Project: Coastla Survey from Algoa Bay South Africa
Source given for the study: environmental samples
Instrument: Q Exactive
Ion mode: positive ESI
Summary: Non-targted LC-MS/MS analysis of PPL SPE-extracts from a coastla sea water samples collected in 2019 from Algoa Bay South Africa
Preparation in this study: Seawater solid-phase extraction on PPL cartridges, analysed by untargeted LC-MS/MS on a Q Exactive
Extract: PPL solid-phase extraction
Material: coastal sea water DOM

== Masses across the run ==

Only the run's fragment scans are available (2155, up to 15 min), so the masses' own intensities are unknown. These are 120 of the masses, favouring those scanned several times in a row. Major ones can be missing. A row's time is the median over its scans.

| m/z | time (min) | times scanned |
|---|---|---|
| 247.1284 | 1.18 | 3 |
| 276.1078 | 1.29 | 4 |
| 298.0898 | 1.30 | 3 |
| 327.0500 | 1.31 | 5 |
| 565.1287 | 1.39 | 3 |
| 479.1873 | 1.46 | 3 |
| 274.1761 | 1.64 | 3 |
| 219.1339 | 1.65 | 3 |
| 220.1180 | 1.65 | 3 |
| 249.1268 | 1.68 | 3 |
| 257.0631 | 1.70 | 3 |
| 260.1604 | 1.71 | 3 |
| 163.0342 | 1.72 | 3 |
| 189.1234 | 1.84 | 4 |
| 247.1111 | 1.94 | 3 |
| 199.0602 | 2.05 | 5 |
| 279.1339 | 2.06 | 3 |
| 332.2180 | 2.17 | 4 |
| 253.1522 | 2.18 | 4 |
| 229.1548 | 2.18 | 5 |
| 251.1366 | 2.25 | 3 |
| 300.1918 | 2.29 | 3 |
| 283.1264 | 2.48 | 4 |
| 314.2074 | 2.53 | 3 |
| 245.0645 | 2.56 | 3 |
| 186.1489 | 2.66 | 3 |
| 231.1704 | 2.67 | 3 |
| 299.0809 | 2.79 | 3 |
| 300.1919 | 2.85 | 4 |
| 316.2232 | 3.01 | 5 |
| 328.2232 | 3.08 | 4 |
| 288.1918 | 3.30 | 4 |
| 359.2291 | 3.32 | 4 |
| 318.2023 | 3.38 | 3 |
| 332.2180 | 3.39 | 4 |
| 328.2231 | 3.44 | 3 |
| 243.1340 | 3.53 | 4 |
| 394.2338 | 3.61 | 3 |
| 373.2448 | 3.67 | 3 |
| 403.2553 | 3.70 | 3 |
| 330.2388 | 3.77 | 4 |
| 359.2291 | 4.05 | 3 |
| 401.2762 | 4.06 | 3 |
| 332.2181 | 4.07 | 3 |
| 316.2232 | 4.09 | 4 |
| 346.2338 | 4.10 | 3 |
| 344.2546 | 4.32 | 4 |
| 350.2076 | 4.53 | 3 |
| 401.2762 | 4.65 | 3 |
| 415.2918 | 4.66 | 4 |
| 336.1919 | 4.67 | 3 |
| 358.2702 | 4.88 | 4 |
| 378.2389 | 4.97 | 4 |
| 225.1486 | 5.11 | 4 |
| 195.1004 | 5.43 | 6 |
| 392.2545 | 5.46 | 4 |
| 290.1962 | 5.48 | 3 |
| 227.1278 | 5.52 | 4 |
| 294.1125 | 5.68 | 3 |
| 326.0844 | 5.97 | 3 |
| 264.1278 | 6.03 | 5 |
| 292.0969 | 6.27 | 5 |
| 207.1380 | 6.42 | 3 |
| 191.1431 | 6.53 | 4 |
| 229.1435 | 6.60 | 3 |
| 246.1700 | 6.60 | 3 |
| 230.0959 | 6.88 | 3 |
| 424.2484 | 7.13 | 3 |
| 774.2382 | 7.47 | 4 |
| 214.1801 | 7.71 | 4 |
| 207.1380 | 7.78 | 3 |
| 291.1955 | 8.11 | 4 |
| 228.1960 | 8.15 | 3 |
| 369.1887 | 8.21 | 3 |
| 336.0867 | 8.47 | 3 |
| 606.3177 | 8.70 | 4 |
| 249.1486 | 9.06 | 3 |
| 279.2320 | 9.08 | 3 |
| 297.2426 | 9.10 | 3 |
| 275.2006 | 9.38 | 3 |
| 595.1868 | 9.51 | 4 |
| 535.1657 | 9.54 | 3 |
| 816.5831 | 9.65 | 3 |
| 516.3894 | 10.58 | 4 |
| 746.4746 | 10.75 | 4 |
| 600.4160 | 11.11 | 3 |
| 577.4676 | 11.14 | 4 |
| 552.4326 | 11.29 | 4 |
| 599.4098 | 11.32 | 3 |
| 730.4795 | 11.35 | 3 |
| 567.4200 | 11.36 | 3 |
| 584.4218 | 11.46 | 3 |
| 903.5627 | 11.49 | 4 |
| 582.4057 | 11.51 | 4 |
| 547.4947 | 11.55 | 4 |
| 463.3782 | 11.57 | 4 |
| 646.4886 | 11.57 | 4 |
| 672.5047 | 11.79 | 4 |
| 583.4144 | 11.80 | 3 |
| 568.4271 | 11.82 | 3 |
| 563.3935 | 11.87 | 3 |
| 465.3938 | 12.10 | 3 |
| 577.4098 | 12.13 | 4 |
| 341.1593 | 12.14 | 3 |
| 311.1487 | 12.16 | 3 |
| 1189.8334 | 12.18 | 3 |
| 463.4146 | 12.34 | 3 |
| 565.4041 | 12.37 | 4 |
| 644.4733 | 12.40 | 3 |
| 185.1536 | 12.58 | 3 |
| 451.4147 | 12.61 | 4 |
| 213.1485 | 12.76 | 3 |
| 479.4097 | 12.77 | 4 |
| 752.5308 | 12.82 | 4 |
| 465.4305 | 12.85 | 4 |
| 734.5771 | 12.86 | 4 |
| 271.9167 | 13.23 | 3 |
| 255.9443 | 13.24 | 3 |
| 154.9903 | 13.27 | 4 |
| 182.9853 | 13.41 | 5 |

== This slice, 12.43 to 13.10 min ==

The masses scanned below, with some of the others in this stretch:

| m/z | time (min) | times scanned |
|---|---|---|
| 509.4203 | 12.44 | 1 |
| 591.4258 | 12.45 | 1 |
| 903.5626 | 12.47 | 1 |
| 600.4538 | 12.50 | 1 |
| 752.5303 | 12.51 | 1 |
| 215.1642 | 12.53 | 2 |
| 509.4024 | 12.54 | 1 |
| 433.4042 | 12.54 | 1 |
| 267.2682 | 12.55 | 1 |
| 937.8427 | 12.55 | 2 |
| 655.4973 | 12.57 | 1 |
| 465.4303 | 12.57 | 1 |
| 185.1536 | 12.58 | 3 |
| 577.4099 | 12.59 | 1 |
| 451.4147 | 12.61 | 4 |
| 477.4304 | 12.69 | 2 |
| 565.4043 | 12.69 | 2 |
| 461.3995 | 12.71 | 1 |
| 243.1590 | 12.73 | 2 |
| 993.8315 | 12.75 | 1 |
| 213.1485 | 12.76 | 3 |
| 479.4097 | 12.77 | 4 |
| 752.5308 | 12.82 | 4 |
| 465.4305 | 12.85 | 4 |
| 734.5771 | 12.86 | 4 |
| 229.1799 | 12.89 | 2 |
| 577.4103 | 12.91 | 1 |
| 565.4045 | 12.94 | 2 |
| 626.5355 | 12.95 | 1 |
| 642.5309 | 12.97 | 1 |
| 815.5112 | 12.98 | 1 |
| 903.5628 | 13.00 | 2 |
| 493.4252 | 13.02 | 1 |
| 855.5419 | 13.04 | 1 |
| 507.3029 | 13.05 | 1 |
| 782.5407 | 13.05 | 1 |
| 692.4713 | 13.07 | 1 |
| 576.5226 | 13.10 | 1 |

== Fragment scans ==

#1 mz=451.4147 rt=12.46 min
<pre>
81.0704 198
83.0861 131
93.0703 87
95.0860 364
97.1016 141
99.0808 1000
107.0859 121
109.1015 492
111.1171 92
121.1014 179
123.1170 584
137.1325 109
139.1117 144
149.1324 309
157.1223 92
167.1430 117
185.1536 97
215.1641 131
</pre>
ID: Composition C29H55O3+; not identified further. Estimated probability 0.95.
Peak assignments:
81.0704: C6H9+
83.0861: C6H11+
93.0703: C7H9+
95.0860: C7H11+
97.1016: C7H13+
99.0808: C6H11O+
107.0859: C8H11+
109.1015: C8H13+
111.1171: C8H15+
121.1014: C9H13+
123.1170: C9H15+
137.1325: C10H17+
139.1117: C9H15O+
149.1324: C11H17+
157.1223: C9H17O2+
167.1430: C11H19O+
185.1536: C11H21O2+
215.1641: C12H23O3+

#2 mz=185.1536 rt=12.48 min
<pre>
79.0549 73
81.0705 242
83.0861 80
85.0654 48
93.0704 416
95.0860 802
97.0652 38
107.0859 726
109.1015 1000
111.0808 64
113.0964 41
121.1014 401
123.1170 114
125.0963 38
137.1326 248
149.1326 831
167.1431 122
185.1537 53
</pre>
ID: Composition C11H21O2+; not identified further. Estimated probability 1.00.
Peak assignments:
79.0549: C6H7+
81.0705: C6H9+
83.0861: C6H11+
85.0654: C5H9O+
93.0704: C7H9+
95.0860: C7H11+ loss of C4H10O2
107.0859: C8H11+
109.1015: C8H13+ loss of C3H8O2
111.0808: C7H11O+ loss of C4H10O
113.0964: C7H13O+ loss of C4H8O
121.1014: C9H13+
123.1170: C9H15+ loss of C2H6O2
137.1326: C10H17+ loss of CH4O2
149.1326: C11H17+ loss of 2 H2O
167.1431: C11H19O+ loss of H2O
185.1537: C11H21O2+ (precursor)

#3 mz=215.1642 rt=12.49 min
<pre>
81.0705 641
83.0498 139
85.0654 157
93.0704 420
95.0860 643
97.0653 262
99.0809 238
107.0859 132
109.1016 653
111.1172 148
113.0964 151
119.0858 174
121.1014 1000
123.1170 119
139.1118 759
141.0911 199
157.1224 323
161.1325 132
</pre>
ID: Composition C12H23O3+; not identified further. Estimated probability 1.00.
Peak assignments:
81.0705: C6H9+
83.0498: C5H7O+
85.0654: C5H9O+
93.0704: C7H9+
95.0860: C7H11+
97.0653: C6H9O+
99.0809: C6H11O+
107.0859: C8H11+
109.1016: C8H13+
111.1172: C8H15+
113.0964: C7H13O+
119.0858: C9H11+
121.1014: C9H13+
123.1170: C9H15+ loss of C3H8O3
139.1118: C9H15O+ loss of C3H8O2
141.0911: C8H13O2+ loss of C4H10O
157.1224: C9H17O2+ loss of C3H6O
161.1325: C12H17+ loss of 3 H2O

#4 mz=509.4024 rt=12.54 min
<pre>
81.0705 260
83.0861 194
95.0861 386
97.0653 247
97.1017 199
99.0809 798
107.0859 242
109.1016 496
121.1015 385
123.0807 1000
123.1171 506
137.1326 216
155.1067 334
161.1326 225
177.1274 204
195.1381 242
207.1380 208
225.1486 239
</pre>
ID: Fragments with one fitting formula: 161.1326 C12H17+, 155.1067 C9H15O2+, 137.1326 C10H17+, 123.1171 C9H15+, 123.0807 C8H11O+, 121.1015 C9H13+, 109.1016 C8H13+, 107.0859 C8H11+, 99.0809 C6H11O+, 97.1017 C7H13+, 97.0653 C6H9O+, 95.0861 C7H11+, 83.0861 C6H11+, 81.0705 C6H9+. Formula candidates: C31H57O3S+ 0.48.

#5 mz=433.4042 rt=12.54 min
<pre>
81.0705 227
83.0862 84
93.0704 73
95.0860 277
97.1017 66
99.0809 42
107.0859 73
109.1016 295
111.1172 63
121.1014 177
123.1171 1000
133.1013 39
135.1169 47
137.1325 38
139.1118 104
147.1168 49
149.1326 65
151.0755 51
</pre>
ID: Composition C29H53O2+; not identified further. Estimated probability 1.00.
Peak assignments:
81.0705: C6H9+
83.0862: C6H11+
93.0704: C7H9+
95.0860: C7H11+
97.1017: C7H13+
99.0809: C6H11O+
107.0859: C8H11+
109.1016: C8H13+
111.1172: C8H15+
121.1014: C9H13+
123.1171: C9H15+
135.1169: C10H15+
139.1118: C9H15O+
147.1168: C11H15+
149.1326: C11H17+
151.0755: C9H11O2+

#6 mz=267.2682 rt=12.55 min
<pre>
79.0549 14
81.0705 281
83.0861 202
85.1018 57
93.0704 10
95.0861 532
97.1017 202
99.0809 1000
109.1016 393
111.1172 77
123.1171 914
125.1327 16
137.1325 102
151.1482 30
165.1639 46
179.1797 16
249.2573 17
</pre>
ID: Composition C18H35O+; not identified further. Estimated probability 1.00.
Peak assignments:
81.0705: C6H9+
83.0861: C6H11+
85.1018: C6H13+
95.0861: C7H11+
97.1017: C7H13+
99.0809: C6H11O+
109.1016: C8H13+
111.1172: C8H15+
123.1171: C9H15+
137.1325: C10H17+
165.1639: C12H21+

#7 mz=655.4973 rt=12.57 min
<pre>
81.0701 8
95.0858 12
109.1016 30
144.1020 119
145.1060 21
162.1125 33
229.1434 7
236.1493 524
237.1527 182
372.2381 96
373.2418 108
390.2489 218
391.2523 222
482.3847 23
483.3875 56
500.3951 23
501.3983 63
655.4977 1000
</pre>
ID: Fragments with one fitting formula: 162.1125 C7H16NO3+, 144.1020 C7H14NO2+, 109.1016 C8H13+.

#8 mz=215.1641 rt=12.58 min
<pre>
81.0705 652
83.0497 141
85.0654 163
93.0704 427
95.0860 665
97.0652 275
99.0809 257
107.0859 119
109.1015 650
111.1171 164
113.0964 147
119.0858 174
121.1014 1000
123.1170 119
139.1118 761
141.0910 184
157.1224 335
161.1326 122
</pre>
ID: Composition C12H23O3+; not identified further. Estimated probability 1.00.
Peak assignments:
81.0705: C6H9+
83.0497: C5H7O+
85.0654: C5H9O+
93.0704: C7H9+
95.0860: C7H11+
97.0652: C6H9O+
99.0809: C6H11O+
107.0859: C8H11+
109.1015: C8H13+
111.1171: C8H15+
113.0964: C7H13O+
119.0858: C9H11+
121.1014: C9H13+
123.1170: C9H15+ loss of C3H8O3
139.1118: C9H15O+ loss of C3H8O2
141.0910: C8H13O2+ loss of C4H10O
157.1224: C9H17O2+ loss of C3H6O
161.1326: C12H17+ loss of 3 H2O

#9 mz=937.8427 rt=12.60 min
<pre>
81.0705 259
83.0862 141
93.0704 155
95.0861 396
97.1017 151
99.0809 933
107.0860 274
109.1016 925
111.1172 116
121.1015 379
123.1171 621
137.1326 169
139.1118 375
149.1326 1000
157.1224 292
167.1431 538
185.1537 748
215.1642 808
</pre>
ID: Fragments with one fitting formula: 167.1431 C11H19O+, 157.1224 C9H17O2+, 149.1326 C11H17+, 139.1118 C9H15O+, 137.1326 C10H17+, 123.1171 C9H15+, 121.1015 C9H13+, 111.1172 C8H15+, 109.1016 C8H13+, 107.0860 C8H11+, 99.0809 C6H11O+, 97.1017 C7H13+, 95.0861 C7H11+, 93.0704 C7H9+, 83.0862 C6H11+, 81.0705 C6H9+.

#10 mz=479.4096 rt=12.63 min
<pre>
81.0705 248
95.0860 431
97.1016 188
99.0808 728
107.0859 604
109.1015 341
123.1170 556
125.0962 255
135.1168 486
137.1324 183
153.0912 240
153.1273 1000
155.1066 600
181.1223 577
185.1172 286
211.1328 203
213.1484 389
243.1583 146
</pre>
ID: Composition C30H55O4+; not identified further. Estimated probability 0.99.
Peak assignments:
81.0705: C6H9+
95.0860: C7H11+
97.1016: C7H13+
99.0808: C6H11O+
107.0859: C8H11+
109.1015: C8H13+
123.1170: C9H15+
125.0962: C8H13O+
135.1168: C10H15+
137.1324: C10H17+
153.0912: C9H13O2+
153.1273: C10H17O+
155.1066: C9H15O2+
181.1223: C11H17O2+
185.1172: C10H17O3+
211.1328: C12H19O3+
213.1484: C12H21O3+

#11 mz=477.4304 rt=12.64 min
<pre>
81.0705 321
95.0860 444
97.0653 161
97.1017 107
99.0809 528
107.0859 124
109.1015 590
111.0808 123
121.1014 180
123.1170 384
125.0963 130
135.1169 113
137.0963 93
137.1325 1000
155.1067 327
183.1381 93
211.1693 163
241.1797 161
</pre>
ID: Composition C31H57O3+; not identified further. Estimated probability 0.99.
Peak assignments:
81.0705: C6H9+
95.0860: C7H11+
97.0653: C6H9O+
97.1017: C7H13+
99.0809: C6H11O+
107.0859: C8H11+
109.1015: C8H13+
111.0808: C7H11O+
121.1014: C9H13+
123.1170: C9H15+
125.0963: C8H13O+
135.1169: C10H15+
137.0963: C9H13O+
137.1325: C10H17+
155.1067: C9H15O2+
183.1381: C11H19O2+
211.1693: C13H23O2+
241.1797: C14H25O3+

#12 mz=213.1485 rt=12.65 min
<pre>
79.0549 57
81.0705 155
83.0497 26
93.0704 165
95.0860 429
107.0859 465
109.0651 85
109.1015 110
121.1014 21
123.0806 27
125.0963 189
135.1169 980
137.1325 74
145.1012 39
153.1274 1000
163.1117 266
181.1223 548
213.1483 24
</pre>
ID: Composition C12H21O3+; not identified further. Estimated probability 1.00.
Peak assignments:
79.0549: C6H7+
81.0705: C6H9+
93.0704: C7H9+
95.0860: C7H11+
107.0859: C8H11+
109.0651: C7H9O+
109.1015: C8H13+
125.0963: C8H13O+ loss of C4H8O2
135.1169: C10H15+ loss of C2H6O3
137.1325: C10H17+ loss of C2H4O3
153.1274: C10H17O+ loss of C2H4O2
163.1117: C11H15O+
181.1223: C11H17O2+ loss of CH4O
213.1483: C12H21O3+ (precursor)

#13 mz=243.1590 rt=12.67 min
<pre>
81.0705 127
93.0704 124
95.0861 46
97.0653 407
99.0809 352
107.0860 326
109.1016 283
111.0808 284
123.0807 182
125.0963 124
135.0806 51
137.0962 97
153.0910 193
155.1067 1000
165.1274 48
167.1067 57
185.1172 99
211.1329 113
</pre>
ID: Ion C13H23O4+, likely [M+H]+ of C13H22O4; structure open. Estimated probability 0.85.
Structure candidates for C13H22O4 [M+H]+, most likely first:
COC(=O)C(C)C1CCC(C)C(C(C)C=O)O1 0.19
not listed 0.81
Peak assignments:
81.0705: C6H9+
93.0704: C7H9+
95.0861: C7H11+
97.0653: C6H9O+
99.0809: C6H11O+
107.0860: C8H11+
109.1016: C8H13+
111.0808: C7H11O+
123.0807: C8H11O+
125.0963: C8H13O+
137.0962: C9H13O+
153.0910: C9H13O2+ loss of C4H10O2
155.1067: C9H15O2+ loss of C4H8O2
165.1274: C11H17O+ loss of C2H6O3
167.1067: C10H15O2+ loss of C3H8O2
185.1172: C10H17O3+ loss of C3H6O
211.1329: C12H19O3+ loss of CH4O

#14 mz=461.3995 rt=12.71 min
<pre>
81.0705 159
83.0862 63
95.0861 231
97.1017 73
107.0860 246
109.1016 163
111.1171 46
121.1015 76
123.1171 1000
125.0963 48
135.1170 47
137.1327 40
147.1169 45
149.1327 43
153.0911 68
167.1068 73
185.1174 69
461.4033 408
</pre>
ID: Composition C30H53O3+; not identified further. Estimated probability 0.94.
Peak assignments:
81.0705: C6H9+
83.0862: C6H11+
95.0861: C7H11+
97.1017: C7H13+
107.0860: C8H11+
109.1016: C8H13+
111.1171: C8H15+
121.1015: C9H13+
123.1171: C9H15+
125.0963: C8H13O+
135.1170: C10H15+
147.1169: C11H15+
149.1327: C11H17+
153.0911: C9H13O2+
167.1068: C10H15O2+
185.1174: C10H17O3+
461.4033: C30H53O3+ (precursor)

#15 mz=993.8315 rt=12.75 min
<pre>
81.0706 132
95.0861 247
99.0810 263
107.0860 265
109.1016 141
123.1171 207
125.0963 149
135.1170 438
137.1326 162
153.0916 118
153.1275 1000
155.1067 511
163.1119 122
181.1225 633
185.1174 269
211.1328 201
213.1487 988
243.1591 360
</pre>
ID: Fragments with one fitting formula: 163.1119 C11H15O+, 155.1067 C9H15O2+, 153.1275 C10H17O+, 153.0916 C9H13O2+, 137.1326 C10H17+, 135.1170 C10H15+, 125.0963 C8H13O+, 123.1171 C9H15+, 109.1016 C8H13+, 107.0860 C8H11+, 99.0810 C6H11O+, 95.0861 C7H11+, 81.0706 C6H9+.

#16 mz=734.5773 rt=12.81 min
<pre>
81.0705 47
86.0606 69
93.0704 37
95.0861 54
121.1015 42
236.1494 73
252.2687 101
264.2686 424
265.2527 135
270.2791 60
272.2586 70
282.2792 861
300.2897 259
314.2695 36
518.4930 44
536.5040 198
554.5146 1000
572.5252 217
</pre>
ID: Ion C40H80NO10+, likely [M+H]+ of C40H79NO10; structure open. Estimated probability 0.99.
Peak assignments:
81.0705: C6H9+
86.0606: C4H8NO+
95.0861: C7H11+
121.1015: C9H13+
236.1494: C10H22NO5+
252.2687: C17H34N+
264.2686: C18H34N+
265.2527: C18H33O+
270.2791: C17H36NO+
272.2586: C16H34NO2+
282.2792: C18H36NO+
300.2897: C18H38NO2+
536.5040: C34H66NO3+
554.5146: C34H68NO4+
572.5252: C34H70NO5+

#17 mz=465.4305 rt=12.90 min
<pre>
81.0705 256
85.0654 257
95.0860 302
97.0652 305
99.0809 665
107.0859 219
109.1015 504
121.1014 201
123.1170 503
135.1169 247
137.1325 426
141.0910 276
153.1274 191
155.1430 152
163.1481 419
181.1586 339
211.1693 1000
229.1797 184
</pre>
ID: Tentative composition C30H57O3+. Estimated probability 0.76.
Peak assignments:
81.0705: C6H9+
85.0654: C5H9O+
95.0860: C7H11+
97.0652: C6H9O+
99.0809: C6H11O+
107.0859: C8H11+
109.1015: C8H13+
121.1014: C9H13+
123.1170: C9H15+
135.1169: C10H15+
137.1325: C10H17+
141.0910: C8H13O2+
153.1274: C10H17O+
155.1430: C10H19O+
163.1481: C12H19+
181.1586: C12H21O+
211.1693: C13H23O2+
229.1797: C13H25O3+

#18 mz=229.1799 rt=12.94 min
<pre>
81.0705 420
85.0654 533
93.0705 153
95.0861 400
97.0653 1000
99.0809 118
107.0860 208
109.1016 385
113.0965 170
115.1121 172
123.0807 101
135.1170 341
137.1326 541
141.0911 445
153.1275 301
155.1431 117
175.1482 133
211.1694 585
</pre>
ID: Composition C13H25O3+; not identified further. Estimated probability 1.00.
Peak assignments:
81.0705: C6H9+
85.0654: C5H9O+
93.0705: C7H9+
95.0861: C7H11+
97.0653: C6H9O+
99.0809: C6H11O+
107.0860: C8H11+
109.1016: C8H13+
113.0965: C7H13O+
115.1121: C7H15O+
123.0807: C8H11O+
135.1170: C10H15+
137.1326: C10H17+ loss of C3H8O3
141.0911: C8H13O2+ loss of C5H12O
153.1275: C10H17O+ loss of C3H8O2
155.1431: C10H19O+ loss of C3H6O2
175.1482: C13H19+ loss of 3 H2O
211.1694: C13H23O2+ loss of H2O

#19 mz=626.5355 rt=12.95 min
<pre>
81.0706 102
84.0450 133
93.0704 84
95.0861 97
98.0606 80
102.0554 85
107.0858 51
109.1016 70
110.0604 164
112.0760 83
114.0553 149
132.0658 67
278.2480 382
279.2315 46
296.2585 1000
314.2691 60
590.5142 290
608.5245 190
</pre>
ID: A weak lead: Cer 37:2;O5, C37H71NO6, [M+H]+. Estimated probability 0.54.
Peak assignments:
81.0706: C6H9+
84.0450: C4H6NO+
93.0704: C7H9+
95.0861: C7H11+
98.0606: C5H8NO+
102.0554: C4H8NO2+
107.0858: C8H11+
109.1016: C8H13+
110.0604: C6H8NO+
112.0760: C6H10NO+
114.0553: C5H8NO2+
132.0658: C5H10NO3+
278.2480: C18H32NO+
279.2315: C18H31O2+
296.2585: C18H34NO2+
314.2691: C18H36NO3+
590.5142: C37H68NO4+ loss of 2 H2O
608.5245: C37H70NO5+ loss of H2O

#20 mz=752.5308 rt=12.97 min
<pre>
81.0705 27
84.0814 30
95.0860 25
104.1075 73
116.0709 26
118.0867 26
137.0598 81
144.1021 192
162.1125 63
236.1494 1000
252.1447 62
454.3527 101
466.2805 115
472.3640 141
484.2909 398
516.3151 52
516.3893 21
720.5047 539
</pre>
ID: Precursor loses CH4O to 720.5047. Formula candidates: C42H74NO10+ 0.89. If right, neutral C42H73NO10, [M+H]+. If C42H74NO10+: assigned product ions: 720.5047 C41H70NO9+, 484.2909 C25H42NO8+, 472.3640 C26H50NO6+, 466.2805 C25H40NO7+, 454.3527 C26H48NO5+, 252.1447 C10H22NO6+, 236.1494 C10H22NO5+, 162.1125 C7H16NO3+, 144.1021 C7H14NO2+, 137.0598 C8H9O2+, 104.1075 C5H14NO+.

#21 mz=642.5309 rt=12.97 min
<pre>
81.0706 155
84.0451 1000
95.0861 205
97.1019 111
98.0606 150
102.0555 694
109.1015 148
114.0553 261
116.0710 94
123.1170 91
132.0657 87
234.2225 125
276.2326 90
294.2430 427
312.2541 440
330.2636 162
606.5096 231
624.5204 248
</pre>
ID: Composition C37H72NO7+; not identified further. Estimated probability 0.98.
Peak assignments:
81.0706: C6H9+
84.0451: C4H6NO+
95.0861: C7H11+
97.1019: C7H13+
98.0606: C5H8NO+
102.0555: C4H8NO2+
109.1015: C8H13+
114.0553: C5H8NO2+
116.0710: C5H10NO2+
123.1170: C9H15+
132.0657: C5H10NO3+
234.2225: C16H28N+
276.2326: C18H30NO+
294.2430: C18H32NO2+
312.2541: C18H34NO3+
330.2636: C18H36NO4+
606.5096: C37H68NO5+ loss of 2 H2O
624.5204: C37H70NO6+ loss of H2O

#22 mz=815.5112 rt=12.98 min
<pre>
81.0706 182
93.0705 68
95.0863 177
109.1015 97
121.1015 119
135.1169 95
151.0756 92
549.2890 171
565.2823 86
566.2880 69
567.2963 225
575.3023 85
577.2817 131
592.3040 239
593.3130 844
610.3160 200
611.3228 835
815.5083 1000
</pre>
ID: Ion C51H67N4O5+, likely [M+H]+ of C51H66N4O5; structure open. Estimated probability 0.82.
Peak assignments:
81.0706: C6H9+
93.0705: C7H9+
95.0863: C7H11+
109.1015: C8H13+
121.1015: C9H13+
135.1169: C10H15+
151.0756: C9H11O2+
565.2823: C34H37N4O4+
567.2963: C34H39N4O4+
575.3023: C36H39N4O3+
577.2817: C35H37N4O4+
592.3040: C36H40N4O4+•
593.3130: C36H41N4O4+
610.3160: C36H42N4O5+•
611.3228: C36H43N4O5+
815.5083: C51H67N4O5+ (precursor)

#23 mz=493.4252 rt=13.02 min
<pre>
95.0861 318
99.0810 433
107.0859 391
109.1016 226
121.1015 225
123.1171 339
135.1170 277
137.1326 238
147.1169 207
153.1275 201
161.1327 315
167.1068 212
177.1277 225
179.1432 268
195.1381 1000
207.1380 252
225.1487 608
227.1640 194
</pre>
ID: Tentative composition C31H57O4+. Estimated probability 0.61.
Peak assignments:
95.0861: C7H11+
99.0810: C6H11O+
107.0859: C8H11+
109.1016: C8H13+
121.1015: C9H13+
123.1171: C9H15+
135.1170: C10H15+
137.1326: C10H17+
147.1169: C11H15+
153.1275: C10H17O+
161.1327: C12H17+
167.1068: C10H15O2+
177.1277: C12H17O+
179.1432: C12H19O+
195.1381: C12H19O2+
207.1380: C13H19O2+
225.1487: C13H21O3+
227.1640: C13H23O3+

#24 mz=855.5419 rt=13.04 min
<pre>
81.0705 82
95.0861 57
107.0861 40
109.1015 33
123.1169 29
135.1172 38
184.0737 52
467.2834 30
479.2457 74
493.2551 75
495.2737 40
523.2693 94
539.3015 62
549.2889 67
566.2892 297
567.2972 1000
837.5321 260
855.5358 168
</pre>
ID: Precursor loses H2O to 837.5321. Fragments with one fitting formula: 95.0861 C7H11+, 81.0705 C6H9+.

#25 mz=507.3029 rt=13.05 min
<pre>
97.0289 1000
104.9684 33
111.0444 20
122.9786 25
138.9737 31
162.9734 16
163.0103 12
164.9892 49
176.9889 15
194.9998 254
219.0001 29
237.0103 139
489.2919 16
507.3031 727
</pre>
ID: Fragments with one fitting formula: 97.0289 C5H5O2+. Formula candidates: C22H43N4O9+ 0.31.

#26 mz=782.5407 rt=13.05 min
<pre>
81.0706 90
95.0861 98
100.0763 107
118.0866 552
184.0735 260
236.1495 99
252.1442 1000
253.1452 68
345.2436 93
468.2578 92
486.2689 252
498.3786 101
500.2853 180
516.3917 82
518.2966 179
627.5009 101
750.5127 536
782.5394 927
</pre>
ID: Fragments with one fitting formula: 118.0866 C5H12NO2+, 100.0763 C5H10NO+, 95.0861 C7H11+, 81.0706 C6H9+.

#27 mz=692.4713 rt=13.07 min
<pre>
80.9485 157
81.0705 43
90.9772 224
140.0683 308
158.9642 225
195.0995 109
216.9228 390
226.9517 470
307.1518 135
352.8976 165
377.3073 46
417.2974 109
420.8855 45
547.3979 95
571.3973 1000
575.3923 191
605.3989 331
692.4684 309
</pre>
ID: Tentative composition C37H67NNaO9+. The call may need more than this one scan.

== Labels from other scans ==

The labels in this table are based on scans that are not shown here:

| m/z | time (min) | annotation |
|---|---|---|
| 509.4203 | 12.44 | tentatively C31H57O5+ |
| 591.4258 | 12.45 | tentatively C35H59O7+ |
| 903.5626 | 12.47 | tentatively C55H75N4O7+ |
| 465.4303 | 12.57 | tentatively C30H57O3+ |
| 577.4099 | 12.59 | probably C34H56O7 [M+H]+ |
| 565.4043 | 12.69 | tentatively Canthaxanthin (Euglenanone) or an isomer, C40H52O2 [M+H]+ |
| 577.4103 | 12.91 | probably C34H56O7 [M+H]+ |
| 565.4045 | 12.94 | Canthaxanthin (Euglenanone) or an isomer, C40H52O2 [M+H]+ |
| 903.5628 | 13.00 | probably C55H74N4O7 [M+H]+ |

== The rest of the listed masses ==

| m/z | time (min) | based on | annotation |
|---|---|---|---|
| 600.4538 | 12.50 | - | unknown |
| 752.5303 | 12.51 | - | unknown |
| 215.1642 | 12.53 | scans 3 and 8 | C12H23O3+ |
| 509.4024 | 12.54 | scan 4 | unknown |
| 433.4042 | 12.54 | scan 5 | C29H53O2+ |
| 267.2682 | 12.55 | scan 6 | C18H35O+ |
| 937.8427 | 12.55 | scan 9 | unknown |
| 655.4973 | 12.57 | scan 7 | unknown |
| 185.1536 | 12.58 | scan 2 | C11H21O2+ |
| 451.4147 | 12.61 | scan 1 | C29H55O3+ |
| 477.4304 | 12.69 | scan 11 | C31H57O3+ |
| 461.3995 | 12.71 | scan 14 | C30H53O3+ |
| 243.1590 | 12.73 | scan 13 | probably C13H22O4 [M+H]+ |
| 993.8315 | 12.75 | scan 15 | unknown |
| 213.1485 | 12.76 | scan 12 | C12H21O3+ |
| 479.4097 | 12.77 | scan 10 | C30H55O4+ |
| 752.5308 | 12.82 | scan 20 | unknown |
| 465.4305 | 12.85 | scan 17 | tentatively C30H57O3+ |
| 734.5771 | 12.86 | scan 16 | probably C40H79NO10 [M+H]+ |
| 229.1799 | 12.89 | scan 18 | C13H25O3+ |
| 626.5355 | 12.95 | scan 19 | tentatively Cer 37:2;O5, C37H71NO6 [M+H]+ |
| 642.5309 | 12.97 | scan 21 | C37H72NO7+ |
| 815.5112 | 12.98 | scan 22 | probably C51H66N4O5 [M+H]+ |
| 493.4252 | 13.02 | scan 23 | tentatively C31H57O4+ |
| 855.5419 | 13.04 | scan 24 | unknown |
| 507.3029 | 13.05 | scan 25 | unknown |
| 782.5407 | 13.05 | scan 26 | unknown |
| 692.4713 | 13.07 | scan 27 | tentatively C37H67NNaO9+ |
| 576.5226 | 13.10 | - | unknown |